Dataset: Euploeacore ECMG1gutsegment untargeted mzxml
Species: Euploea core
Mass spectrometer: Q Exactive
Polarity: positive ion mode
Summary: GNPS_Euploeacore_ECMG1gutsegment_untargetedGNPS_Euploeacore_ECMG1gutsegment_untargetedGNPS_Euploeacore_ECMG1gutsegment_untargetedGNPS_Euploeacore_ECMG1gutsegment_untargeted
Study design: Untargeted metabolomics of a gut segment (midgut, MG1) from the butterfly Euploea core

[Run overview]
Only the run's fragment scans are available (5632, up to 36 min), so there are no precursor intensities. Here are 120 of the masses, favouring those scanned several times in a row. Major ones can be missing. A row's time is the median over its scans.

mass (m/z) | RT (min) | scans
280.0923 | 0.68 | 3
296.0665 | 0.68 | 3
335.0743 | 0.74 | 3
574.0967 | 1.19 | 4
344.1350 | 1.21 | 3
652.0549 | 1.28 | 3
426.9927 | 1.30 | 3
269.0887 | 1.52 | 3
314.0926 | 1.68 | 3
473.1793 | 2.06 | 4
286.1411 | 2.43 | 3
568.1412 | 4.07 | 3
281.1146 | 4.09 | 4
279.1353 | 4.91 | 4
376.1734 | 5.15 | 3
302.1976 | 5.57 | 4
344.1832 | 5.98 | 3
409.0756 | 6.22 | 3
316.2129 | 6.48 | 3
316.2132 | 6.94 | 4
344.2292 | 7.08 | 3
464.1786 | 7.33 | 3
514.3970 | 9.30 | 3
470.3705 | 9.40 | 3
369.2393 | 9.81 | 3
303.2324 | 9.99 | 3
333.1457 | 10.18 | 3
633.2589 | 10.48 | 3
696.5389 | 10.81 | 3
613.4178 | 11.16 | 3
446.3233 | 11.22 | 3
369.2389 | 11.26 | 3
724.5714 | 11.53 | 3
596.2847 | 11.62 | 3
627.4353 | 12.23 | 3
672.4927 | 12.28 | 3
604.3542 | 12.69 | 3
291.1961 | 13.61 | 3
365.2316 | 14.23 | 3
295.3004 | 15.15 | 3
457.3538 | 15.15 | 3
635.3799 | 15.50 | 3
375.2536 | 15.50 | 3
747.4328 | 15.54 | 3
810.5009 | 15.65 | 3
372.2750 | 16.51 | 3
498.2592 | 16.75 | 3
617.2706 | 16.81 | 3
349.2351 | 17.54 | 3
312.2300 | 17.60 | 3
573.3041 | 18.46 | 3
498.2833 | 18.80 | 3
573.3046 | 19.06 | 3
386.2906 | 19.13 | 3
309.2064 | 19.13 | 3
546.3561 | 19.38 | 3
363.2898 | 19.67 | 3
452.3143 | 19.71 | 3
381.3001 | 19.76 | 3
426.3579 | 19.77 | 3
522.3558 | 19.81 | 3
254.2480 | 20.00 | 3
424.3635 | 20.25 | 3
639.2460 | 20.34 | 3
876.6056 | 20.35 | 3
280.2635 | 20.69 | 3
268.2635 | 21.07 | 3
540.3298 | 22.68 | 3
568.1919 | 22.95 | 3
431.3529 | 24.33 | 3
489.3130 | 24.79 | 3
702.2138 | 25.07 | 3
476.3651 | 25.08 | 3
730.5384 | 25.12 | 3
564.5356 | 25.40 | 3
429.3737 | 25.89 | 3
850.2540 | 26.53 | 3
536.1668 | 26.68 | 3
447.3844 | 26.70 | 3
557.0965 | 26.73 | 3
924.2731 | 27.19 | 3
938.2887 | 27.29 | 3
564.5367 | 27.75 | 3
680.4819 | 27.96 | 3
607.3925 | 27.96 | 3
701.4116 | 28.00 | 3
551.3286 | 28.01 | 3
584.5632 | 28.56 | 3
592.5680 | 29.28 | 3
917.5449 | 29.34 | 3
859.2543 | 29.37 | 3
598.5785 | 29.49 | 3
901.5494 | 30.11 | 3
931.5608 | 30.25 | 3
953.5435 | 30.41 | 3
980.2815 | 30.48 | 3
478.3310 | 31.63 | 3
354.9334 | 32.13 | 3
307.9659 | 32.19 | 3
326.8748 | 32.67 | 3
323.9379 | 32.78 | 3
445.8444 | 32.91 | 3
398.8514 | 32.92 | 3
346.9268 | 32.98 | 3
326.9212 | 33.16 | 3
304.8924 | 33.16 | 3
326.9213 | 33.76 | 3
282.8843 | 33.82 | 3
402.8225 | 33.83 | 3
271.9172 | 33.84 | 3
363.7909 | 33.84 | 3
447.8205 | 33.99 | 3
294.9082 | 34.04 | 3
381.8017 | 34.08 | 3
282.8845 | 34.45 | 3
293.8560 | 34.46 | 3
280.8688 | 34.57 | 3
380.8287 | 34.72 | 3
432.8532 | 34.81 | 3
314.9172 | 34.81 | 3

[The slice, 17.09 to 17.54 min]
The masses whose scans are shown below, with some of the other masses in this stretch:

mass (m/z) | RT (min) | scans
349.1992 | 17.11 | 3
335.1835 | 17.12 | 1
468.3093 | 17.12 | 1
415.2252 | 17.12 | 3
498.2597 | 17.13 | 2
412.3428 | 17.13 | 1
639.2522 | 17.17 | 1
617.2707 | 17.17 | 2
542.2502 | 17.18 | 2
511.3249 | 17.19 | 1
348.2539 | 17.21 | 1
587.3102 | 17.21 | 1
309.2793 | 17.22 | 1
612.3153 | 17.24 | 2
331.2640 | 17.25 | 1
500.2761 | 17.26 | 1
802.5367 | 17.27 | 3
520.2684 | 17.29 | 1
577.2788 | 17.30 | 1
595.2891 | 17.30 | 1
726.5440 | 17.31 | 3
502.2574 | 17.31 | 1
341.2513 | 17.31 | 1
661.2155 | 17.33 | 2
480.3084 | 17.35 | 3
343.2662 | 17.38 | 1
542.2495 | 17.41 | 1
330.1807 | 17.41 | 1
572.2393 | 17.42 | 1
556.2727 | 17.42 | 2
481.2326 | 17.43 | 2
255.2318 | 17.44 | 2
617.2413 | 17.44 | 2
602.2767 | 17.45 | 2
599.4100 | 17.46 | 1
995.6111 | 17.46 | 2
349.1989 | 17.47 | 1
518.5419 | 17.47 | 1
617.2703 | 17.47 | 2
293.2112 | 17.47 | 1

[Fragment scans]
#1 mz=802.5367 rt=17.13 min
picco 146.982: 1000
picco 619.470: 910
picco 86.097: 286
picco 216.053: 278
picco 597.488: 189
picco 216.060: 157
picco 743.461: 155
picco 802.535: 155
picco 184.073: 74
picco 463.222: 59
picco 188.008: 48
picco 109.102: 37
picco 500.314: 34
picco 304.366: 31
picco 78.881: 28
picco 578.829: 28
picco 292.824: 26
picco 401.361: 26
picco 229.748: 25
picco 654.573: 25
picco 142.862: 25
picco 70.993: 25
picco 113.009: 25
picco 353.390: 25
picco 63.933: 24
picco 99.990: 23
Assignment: Likely formula C44H78NO8P ([M+Na]+, ion C44H78NNaO8P+). (p = 0.93). Class: Glycerophospholipids.
Peaks: 86.097: C5H12N+ | 146.982: C2H5NaO4P+ | 188.008: C4H8NNaO4P+ | 463.222: C23H37NaO6P+ | 743.461: C41H69NaO8P+ (loss of C3H9N) | 802.535: precursor

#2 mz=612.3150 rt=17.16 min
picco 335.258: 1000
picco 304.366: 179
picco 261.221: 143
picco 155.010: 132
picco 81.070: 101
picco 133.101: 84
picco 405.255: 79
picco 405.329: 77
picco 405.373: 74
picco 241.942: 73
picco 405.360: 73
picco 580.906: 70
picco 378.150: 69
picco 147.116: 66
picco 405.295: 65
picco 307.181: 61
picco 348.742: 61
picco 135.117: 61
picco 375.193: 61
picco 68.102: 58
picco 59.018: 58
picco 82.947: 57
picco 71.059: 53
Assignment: Probably LPI 18:3, C27H47O12P, as [M+NH4]+. (p = 0.77).
Peaks: 81.070: C6H9+ | 133.101: C10H13+ | 135.117: C10H15+ | 147.116: C11H15+ | 155.010: C3H8O5P+ | 261.221: C18H29O+ | 335.258: C21H35O3+ | 375.193: C18H32O6P+ | 405.255: C24H38O3P+ | 405.360: C23H49O5+

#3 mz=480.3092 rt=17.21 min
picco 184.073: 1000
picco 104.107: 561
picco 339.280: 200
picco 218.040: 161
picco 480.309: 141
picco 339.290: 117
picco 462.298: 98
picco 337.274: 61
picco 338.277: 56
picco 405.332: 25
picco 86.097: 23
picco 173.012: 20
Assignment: The ion is C23H47NO7P+. (p = 0.97). Class: Glycerophospholipids. This scan alone may not settle the call.
Peaks: 104.107: C5H14NO+ | 184.073: C5H15NO4P+ | 337.274: C21H37O3+ | 339.290: C21H39O3+ (loss of C2H8NO4P) | 462.298: C23H45NO6P+ (loss of H2O) | 480.309: precursor

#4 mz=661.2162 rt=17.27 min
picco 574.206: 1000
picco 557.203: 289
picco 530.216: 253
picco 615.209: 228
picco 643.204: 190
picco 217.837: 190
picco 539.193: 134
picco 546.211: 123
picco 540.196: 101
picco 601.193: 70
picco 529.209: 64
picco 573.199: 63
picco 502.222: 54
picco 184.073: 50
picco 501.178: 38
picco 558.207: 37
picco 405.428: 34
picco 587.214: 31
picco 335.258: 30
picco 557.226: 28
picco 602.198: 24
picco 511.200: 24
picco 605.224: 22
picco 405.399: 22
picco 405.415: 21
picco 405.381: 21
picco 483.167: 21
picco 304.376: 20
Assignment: Mass differences fit H2O to 643.204, CH2O2 to 615.209. Formula candidates: C32H37O15+ 0.82. Top candidate: [M+H]+ of C32H36O15. Assuming C32H37O15+: assigned ions: 643.204 C32H35O14+, 615.209 C31H35O13+, 601.193 C30H33O13+, 573.199 C29H33O12+, 557.203 C29H33O11+, 539.193 C29H31O10+, 529.209 C28H33O10+. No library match.

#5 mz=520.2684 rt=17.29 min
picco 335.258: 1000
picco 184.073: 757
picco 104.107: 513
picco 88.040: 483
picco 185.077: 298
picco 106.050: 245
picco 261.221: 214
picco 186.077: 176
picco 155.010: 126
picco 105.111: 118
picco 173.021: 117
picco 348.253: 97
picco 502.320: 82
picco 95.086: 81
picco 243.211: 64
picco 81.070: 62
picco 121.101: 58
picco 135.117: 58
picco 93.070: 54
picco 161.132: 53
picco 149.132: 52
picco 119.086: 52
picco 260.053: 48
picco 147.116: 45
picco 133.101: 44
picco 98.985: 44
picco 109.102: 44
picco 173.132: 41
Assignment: Tentatively the lipid LPS 18:3 (C24H42NO9P, [M+H]+). (p = 0.56).
Peaks: 81.070: C6H9+ | 88.040: C3H6NO2+ | 93.070: C7H9+ | 95.086: C7H11+ | 98.985: H4O4P+ | 104.107: C5H14NO+ | 106.050: C3H8NO3+ | 109.102: C8H13+ | 119.086: C9H11+ | 121.101: C9H13+ | 133.101: C10H13+ | 135.117: C10H15+ | 147.116: C11H15+ | 149.132: C11H17+ | 155.010: C3H8O5P+ | 161.132: C12H17+ | 173.021: C3H10O6P+ | 173.132: C13H17+ | 184.073: C5H15NO4P+ | 243.211: C18H27+ | 260.053: C6H15NO8P+ | 261.221: C18H29O+ | 335.258: C21H35O3+ (loss of C3H8NO6P) | 348.253: C21H34NO3+ (loss of C3H9O6P)

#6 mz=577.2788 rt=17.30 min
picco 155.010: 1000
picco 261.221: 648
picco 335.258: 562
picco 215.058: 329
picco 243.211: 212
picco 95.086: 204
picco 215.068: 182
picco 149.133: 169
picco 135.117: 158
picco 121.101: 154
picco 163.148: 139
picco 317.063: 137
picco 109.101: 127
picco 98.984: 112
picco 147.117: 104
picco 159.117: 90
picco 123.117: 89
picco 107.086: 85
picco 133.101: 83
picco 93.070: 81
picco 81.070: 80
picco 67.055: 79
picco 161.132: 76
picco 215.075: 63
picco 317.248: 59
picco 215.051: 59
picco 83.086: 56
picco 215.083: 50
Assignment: Best ion formula, uncertain: C27H46O11P+. (p = 0.78).
Peaks: 67.055: C5H7+ | 81.070: C6H9+ | 83.086: C6H11+ | 93.070: C7H9+ | 95.086: C7H11+ | 98.984: H4O4P+ | 107.086: C8H11+ | 109.101: C8H13+ | 121.101: C9H13+ | 123.117: C9H15+ | 133.101: C10H13+ | 135.117: C10H15+ | 147.117: C11H15+ | 149.133: C11H17+ | 155.010: C3H8O5P+ | 159.117: C12H15+ | 161.132: C12H17+ | 163.148: C12H19+ | 215.068: C6H16O6P+ | 215.075: C6H15O8+ | 215.083: C10H16O3P+ | 243.211: C18H27+ | 261.221: C18H29O+ | 317.063: C9H18O10P+ | 317.248: C21H33O2+ | 335.258: C21H35O3+

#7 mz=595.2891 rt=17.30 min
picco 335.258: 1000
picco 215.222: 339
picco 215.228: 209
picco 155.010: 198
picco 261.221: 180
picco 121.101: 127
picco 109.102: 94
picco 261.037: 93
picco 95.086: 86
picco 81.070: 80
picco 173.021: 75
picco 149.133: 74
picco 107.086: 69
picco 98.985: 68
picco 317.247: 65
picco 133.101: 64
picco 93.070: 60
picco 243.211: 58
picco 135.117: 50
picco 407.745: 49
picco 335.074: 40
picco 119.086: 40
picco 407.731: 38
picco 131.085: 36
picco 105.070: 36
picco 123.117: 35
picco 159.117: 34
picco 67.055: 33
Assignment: Probably LPI 18:3, C27H47O12P, as [M+H]+. (p = 0.74).
Peaks: 81.070: C6H9+ | 93.070: C7H9+ | 95.086: C7H11+ | 98.985: H4O4P+ | 107.086: C8H11+ | 109.102: C8H13+ | 119.086: C9H11+ | 121.101: C9H13+ | 133.101: C10H13+ | 135.117: C10H15+ | 149.133: C11H17+ | 155.010: C3H8O5P+ | 173.021: C3H10O6P+ | 243.211: C18H27+ | 261.037: C6H14O9P+ | 261.221: C18H29O+ | 317.247: C21H33O2+ | 335.074: C9H20O11P+ | 335.258: C21H35O3+

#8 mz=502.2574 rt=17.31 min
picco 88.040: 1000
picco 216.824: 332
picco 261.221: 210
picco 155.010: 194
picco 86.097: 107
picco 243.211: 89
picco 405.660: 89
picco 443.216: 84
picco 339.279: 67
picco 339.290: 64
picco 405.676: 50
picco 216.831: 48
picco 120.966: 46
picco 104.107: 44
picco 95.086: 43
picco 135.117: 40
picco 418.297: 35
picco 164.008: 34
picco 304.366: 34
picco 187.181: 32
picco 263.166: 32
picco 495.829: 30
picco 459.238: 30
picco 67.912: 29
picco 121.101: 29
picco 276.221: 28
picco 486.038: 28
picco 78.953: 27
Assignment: Best ion formula, uncertain: C24H41NO8P+. Another ion of the same compound would help confirm this. (p = 0.78).
Peaks: 86.097: C5H12N+ | 88.040: C3H6NO2+ | 95.086: C7H11+ | 104.107: C5H14NO+ | 135.117: C10H15+ | 155.010: C3H8O5P+ | 243.211: C18H27+ | 261.221: C18H29O+ | 339.290: C21H39O3+ (loss of C3H2NO5P)

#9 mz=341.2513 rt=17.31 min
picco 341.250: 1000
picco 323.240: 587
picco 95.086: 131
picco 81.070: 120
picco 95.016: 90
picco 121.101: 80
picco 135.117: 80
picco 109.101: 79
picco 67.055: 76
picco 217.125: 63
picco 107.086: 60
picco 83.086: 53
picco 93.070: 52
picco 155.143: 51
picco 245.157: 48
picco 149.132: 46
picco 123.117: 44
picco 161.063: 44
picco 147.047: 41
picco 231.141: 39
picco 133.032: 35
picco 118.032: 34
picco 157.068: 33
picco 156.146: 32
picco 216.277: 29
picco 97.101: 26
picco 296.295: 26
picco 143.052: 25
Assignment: Mass differences fit H2O to 323.240. Formula candidates: C20H37O2S+ 0.68. Assuming C20H37O2S+: assigned product ions: 323.240 C20H35OS+, 245.157 C13H25O2S+, 231.141 C12H23O2S+, 217.125 C11H21O2S+, 161.063 C7H13O2S+, 157.068 C8H13OS+, 155.143 C10H19O+, 149.132 C11H17+, 147.047 C6H11O2S+, 143.052 C7H11OS+, 135.117 C10H15+, 133.032 C5H9O2S+, 123.117 C9H15+, 121.101 C9H13+, 109.101 C8H13+, 107.086 C8H11+, 97.101 C7H13+, 95.086 C7H11+, 95.016 C2H7O2S+, 93.070 C7H9+, 83.086 C6H11+, 81.070 C6H9+, 67.055 C5H7+. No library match.

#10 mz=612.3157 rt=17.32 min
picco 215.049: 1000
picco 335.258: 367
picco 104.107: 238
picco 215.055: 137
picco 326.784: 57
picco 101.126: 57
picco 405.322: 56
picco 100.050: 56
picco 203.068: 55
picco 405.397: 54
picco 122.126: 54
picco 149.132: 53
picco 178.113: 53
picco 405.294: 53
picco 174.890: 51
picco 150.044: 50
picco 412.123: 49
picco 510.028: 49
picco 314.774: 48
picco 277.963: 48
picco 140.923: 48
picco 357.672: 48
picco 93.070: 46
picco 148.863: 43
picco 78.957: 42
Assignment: Best ion formula, uncertain: C27H51NO12P+. This scan alone may not settle the call. (p = 0.79).
Peaks: 93.070: C7H9+ | 149.132: C11H17+ | 203.068: C5H16O6P+ | 215.055: C9H11O6+ | 335.258: C21H35O3+ | 405.322: C22H45O6+

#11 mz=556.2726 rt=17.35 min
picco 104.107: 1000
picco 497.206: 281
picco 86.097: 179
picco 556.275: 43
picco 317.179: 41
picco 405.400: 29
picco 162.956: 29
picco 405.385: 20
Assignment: By mass alone: 104.107 C5H14NO+, 86.097 C5H12N+. Possible markers: 104.107 (choline), 86.097 (leucine or isoleucine immonium). Formula candidates: C34H39ClN3O2+ 0.11. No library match.

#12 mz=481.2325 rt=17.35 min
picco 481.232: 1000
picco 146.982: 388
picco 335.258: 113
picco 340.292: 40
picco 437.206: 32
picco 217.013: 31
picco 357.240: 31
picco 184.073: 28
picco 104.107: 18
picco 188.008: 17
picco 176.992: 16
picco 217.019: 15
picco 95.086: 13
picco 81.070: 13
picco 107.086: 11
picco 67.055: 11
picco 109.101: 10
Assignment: Likely formula C23H39O7P ([M+Na]+, ion C23H39NaO7P+). (p = 0.71).
Chance of each structure for C23H39O7P [M+Na]+: CCC=CCC=CCC=CCCCCCCCC(=O)OCC(O)COP1(=O)OCCO1 (in silico): 14% | something else: 86%
Peaks: 146.982: C2H5NaO4P+ | 176.992: C3H7NaO5P+ | 357.240: C21H34NaO3+ (loss of C2H5O4P) | 437.206: C21H35NaO6P+ (loss of C2H4O) | 481.232: precursor

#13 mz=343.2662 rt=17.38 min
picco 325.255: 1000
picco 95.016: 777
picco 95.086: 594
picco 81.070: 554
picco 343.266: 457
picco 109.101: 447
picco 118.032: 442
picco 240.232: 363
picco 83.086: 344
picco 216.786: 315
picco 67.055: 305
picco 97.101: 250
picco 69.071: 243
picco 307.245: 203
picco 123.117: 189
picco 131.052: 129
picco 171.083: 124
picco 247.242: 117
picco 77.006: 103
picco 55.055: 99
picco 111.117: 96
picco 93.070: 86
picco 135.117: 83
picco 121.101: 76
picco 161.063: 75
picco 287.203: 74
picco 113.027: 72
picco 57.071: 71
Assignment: Likely formula C20H38O2S ([M+H]+, ion C20H39O2S+). (p = 0.72).
Chance of each structure for C20H38O2S [M+H]+: CCCCCC=CCC=CCCCCCCCCS(=O)CCO (in silico): 18% | something else: 82%
Peaks: 55.055: C4H7+ | 57.071: C4H9+ | 67.055: C5H7+ | 69.071: C5H9+ | 77.006: C2H5OS+ | 81.070: C6H9+ | 83.086: C6H11+ | 93.070: C7H9+ | 95.016: C2H7O2S+ | 95.086: C7H11+ | 97.101: C7H13+ | 109.101: C8H13+ | 111.117: C8H15+ | 121.101: C9H13+ | 123.117: C9H15+ | 131.052: C6H11OS+ | 135.117: C10H15+ | 161.063: C7H13O2S+ (loss of C13H26) | 171.083: C9H15OS+ (loss of C11H24O) | 247.242: C18H31+ | 287.203: C16H31O2S+ (loss of C4H8) | 307.245: C20H35S+ (loss of 2 H2O) | 325.255: C20H37OS+ (loss of H2O) | 343.266: precursor

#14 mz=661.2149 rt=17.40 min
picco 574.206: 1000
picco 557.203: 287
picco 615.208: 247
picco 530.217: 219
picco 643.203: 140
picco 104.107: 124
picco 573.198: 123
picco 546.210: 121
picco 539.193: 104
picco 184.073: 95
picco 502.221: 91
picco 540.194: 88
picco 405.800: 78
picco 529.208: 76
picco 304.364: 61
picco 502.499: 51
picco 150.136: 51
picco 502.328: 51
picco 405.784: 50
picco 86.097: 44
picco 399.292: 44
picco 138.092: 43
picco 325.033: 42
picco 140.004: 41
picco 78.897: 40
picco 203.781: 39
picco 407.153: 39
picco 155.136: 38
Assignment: Mass differences fit H2O to 643.203, CH2O2 to 615.208. By mass alone: 104.107 C5H14NO+. No formula scored well. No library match.

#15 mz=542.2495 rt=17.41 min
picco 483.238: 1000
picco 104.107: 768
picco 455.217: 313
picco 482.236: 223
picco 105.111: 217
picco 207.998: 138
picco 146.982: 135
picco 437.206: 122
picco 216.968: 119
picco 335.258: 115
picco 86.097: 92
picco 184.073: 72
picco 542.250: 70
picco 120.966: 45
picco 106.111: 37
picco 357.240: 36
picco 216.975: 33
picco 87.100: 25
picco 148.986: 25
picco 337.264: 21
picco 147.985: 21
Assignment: Tentatively the lipid LPS 18:3 (C24H42NO9P, [M+Na]+). Another ion of the same compound would help confirm this. (p = 0.53).
Peaks: 86.097: C5H12N+ | 104.107: C5H14NO+ | 146.982: C2H5NaO4P+ | 207.998: C3H8NNaO6P+ | 335.258: C21H35O3+ | 437.206: C21H35NaO6P+ (loss of C3H7NO3) | 455.217: C21H37NaO7P+ (loss of C3H5NO2) | 542.250: precursor

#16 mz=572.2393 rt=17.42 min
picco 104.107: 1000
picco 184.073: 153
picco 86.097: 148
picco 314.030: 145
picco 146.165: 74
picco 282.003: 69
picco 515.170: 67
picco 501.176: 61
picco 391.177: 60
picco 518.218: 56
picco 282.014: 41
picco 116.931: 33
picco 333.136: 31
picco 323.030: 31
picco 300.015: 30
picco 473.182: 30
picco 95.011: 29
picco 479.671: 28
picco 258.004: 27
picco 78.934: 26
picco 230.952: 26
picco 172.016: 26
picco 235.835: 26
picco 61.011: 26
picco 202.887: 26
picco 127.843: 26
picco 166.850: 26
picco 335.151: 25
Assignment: By mass alone: 146.165 C7H20N3+, 104.107 C5H14NO+, 86.097 C5H12N+. Possible markers: 104.107 (choline). No formula scored well. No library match.

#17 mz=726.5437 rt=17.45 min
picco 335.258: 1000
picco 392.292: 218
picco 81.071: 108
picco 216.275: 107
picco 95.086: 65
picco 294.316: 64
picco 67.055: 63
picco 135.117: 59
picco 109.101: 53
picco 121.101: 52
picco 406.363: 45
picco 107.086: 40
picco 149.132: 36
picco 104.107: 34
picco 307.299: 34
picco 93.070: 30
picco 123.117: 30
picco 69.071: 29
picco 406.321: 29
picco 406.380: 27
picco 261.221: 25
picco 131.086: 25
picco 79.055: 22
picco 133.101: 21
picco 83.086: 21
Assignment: The ion is C41H77NO7P+. (p = 0.98). Class: Glycerophospholipids.
Peaks: 67.055: C5H7+ | 81.071: C6H9+ | 95.086: C7H11+ | 107.086: C8H11+ | 109.101: C8H13+ | 121.101: C9H13+ | 135.117: C10H15+ | 294.316: C20H40N+ | 335.258: C21H35O3+ | 392.292: C20H43NO4P+

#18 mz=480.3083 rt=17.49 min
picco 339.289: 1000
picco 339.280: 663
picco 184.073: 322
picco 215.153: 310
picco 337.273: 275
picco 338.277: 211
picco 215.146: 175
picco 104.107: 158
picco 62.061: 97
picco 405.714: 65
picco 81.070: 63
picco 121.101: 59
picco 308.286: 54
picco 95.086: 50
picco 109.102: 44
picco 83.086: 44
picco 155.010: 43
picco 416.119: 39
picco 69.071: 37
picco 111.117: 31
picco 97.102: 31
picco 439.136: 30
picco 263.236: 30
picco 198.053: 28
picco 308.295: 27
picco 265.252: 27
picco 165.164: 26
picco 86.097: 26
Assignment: The ion is C23H47NO7P+. (p = 1.00). Class: Glycerophospholipids.
Peaks: 62.061: C2H8NO+ | 81.070: C6H9+ | 83.086: C6H11+ | 95.086: C7H11+ | 104.107: C5H14NO+ | 109.102: C8H13+ | 121.101: C9H13+ | 155.010: C3H8O5P+ | 184.073: C5H15NO4P+ | 337.273: C21H37O3+ | 339.289: C21H39O3+ (loss of C2H8NO4P)

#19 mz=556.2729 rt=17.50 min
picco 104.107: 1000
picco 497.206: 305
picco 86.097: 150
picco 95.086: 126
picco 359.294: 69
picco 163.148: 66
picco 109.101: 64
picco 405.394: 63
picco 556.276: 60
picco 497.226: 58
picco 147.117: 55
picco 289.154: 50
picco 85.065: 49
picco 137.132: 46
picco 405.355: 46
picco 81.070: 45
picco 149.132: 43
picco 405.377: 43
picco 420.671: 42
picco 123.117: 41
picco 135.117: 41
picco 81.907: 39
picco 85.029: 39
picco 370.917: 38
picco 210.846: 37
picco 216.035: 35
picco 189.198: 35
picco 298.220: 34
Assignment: By mass alone: 163.148 C12H19+, 147.117 C11H15+, 109.101 C8H13+, 104.107 C5H14NO+, 95.086 C7H11+, 86.097 C5H12N+. Possible markers: 104.107 (choline), 86.097 (leucine or isoleucine immonium). No formula scored well. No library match.

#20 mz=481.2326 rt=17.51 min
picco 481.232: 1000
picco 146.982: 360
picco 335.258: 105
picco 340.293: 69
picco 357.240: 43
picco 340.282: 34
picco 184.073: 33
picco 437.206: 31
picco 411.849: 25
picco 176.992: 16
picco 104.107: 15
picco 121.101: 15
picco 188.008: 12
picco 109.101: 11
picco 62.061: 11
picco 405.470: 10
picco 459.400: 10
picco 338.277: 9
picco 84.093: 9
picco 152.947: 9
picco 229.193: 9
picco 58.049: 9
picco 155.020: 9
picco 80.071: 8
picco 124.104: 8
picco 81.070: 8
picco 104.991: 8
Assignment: Likely formula C23H39O7P ([M+Na]+, ion C23H39NaO7P+). (p = 0.71).
Chance of each structure for C23H39O7P [M+Na]+: CCC=CCC=CCC=CCCCCCCCC(=O)OCC(O)COP1(=O)OCCO1 (in silico): 14% | something else: 86%
Peaks: 121.101: C9H13+ | 146.982: C2H5NaO4P+ | 176.992: C3H7NaO5P+ | 357.240: C21H34NaO3+ (loss of C2H5O4P) | 437.206: C21H35NaO6P+ (loss of C2H4O) | 481.232: precursor

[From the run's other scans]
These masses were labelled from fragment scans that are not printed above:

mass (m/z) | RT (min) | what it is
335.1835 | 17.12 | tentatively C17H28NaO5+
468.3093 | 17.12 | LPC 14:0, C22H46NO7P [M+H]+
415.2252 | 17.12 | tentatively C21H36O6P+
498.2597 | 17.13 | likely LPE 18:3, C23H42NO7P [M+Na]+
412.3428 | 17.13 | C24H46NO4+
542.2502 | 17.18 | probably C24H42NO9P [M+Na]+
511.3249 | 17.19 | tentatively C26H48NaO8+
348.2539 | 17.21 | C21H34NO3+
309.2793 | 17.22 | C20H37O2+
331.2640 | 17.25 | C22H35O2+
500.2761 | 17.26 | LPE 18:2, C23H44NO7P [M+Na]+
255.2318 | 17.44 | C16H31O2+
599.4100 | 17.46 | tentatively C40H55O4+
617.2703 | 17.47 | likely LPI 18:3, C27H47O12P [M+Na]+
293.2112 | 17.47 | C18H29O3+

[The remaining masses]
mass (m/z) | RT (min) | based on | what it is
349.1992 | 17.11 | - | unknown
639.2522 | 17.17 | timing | probably [M+2Na-H]+ of the molecule that gives 612.3153 (likely LPI 18:3)
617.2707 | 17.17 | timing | probably [M+Na]+ of the molecule that gives 612.3153 (likely LPI 18:3)
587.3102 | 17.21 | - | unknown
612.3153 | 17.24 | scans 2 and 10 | likely LPI 18:3, C27H47O12P [M+NH4]+
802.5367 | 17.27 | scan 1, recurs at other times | probably C44H78NO8P [M+Na]+ (perhaps background, or a peak's tail)
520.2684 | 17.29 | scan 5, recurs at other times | tentatively LPS 18:3, C24H42NO9P [M+H]+ (perhaps background, or a peak's tail)
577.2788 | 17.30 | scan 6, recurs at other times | tentatively C27H46O11P+ (perhaps background, or a peak's tail)
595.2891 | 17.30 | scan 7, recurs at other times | likely LPI 18:3, C27H47O12P [M+H]+ (perhaps background, or a peak's tail)
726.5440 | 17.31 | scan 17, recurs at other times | C41H77NO7P+ (perhaps background, or a peak's tail)
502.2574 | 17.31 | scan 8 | tentatively C24H41NO8P+
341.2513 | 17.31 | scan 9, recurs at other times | unknown (perhaps background, or a peak's tail)
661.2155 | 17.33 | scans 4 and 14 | unknown
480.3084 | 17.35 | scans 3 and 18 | probably C23H47NO7P+
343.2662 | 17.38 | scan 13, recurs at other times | probably C20H38O2S [M+H]+ (perhaps background, or a peak's tail)
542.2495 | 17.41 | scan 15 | tentatively LPS 18:3, C24H42NO9P [M+Na]+
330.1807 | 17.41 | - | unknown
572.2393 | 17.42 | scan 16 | unknown
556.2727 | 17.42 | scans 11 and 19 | unknown
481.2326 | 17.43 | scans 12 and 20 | probably C23H39O7P [M+Na]+
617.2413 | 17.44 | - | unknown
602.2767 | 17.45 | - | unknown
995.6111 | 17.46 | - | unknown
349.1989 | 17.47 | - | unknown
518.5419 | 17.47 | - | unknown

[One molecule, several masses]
- At 17.24 min, 3 masses probably come from one molecule, likely LPI 18:3 (C27H47O12P): 612.3153 [M+NH4]+, 617.2707 [M+Na]+ and 639.2522 [M+2Na-H]+.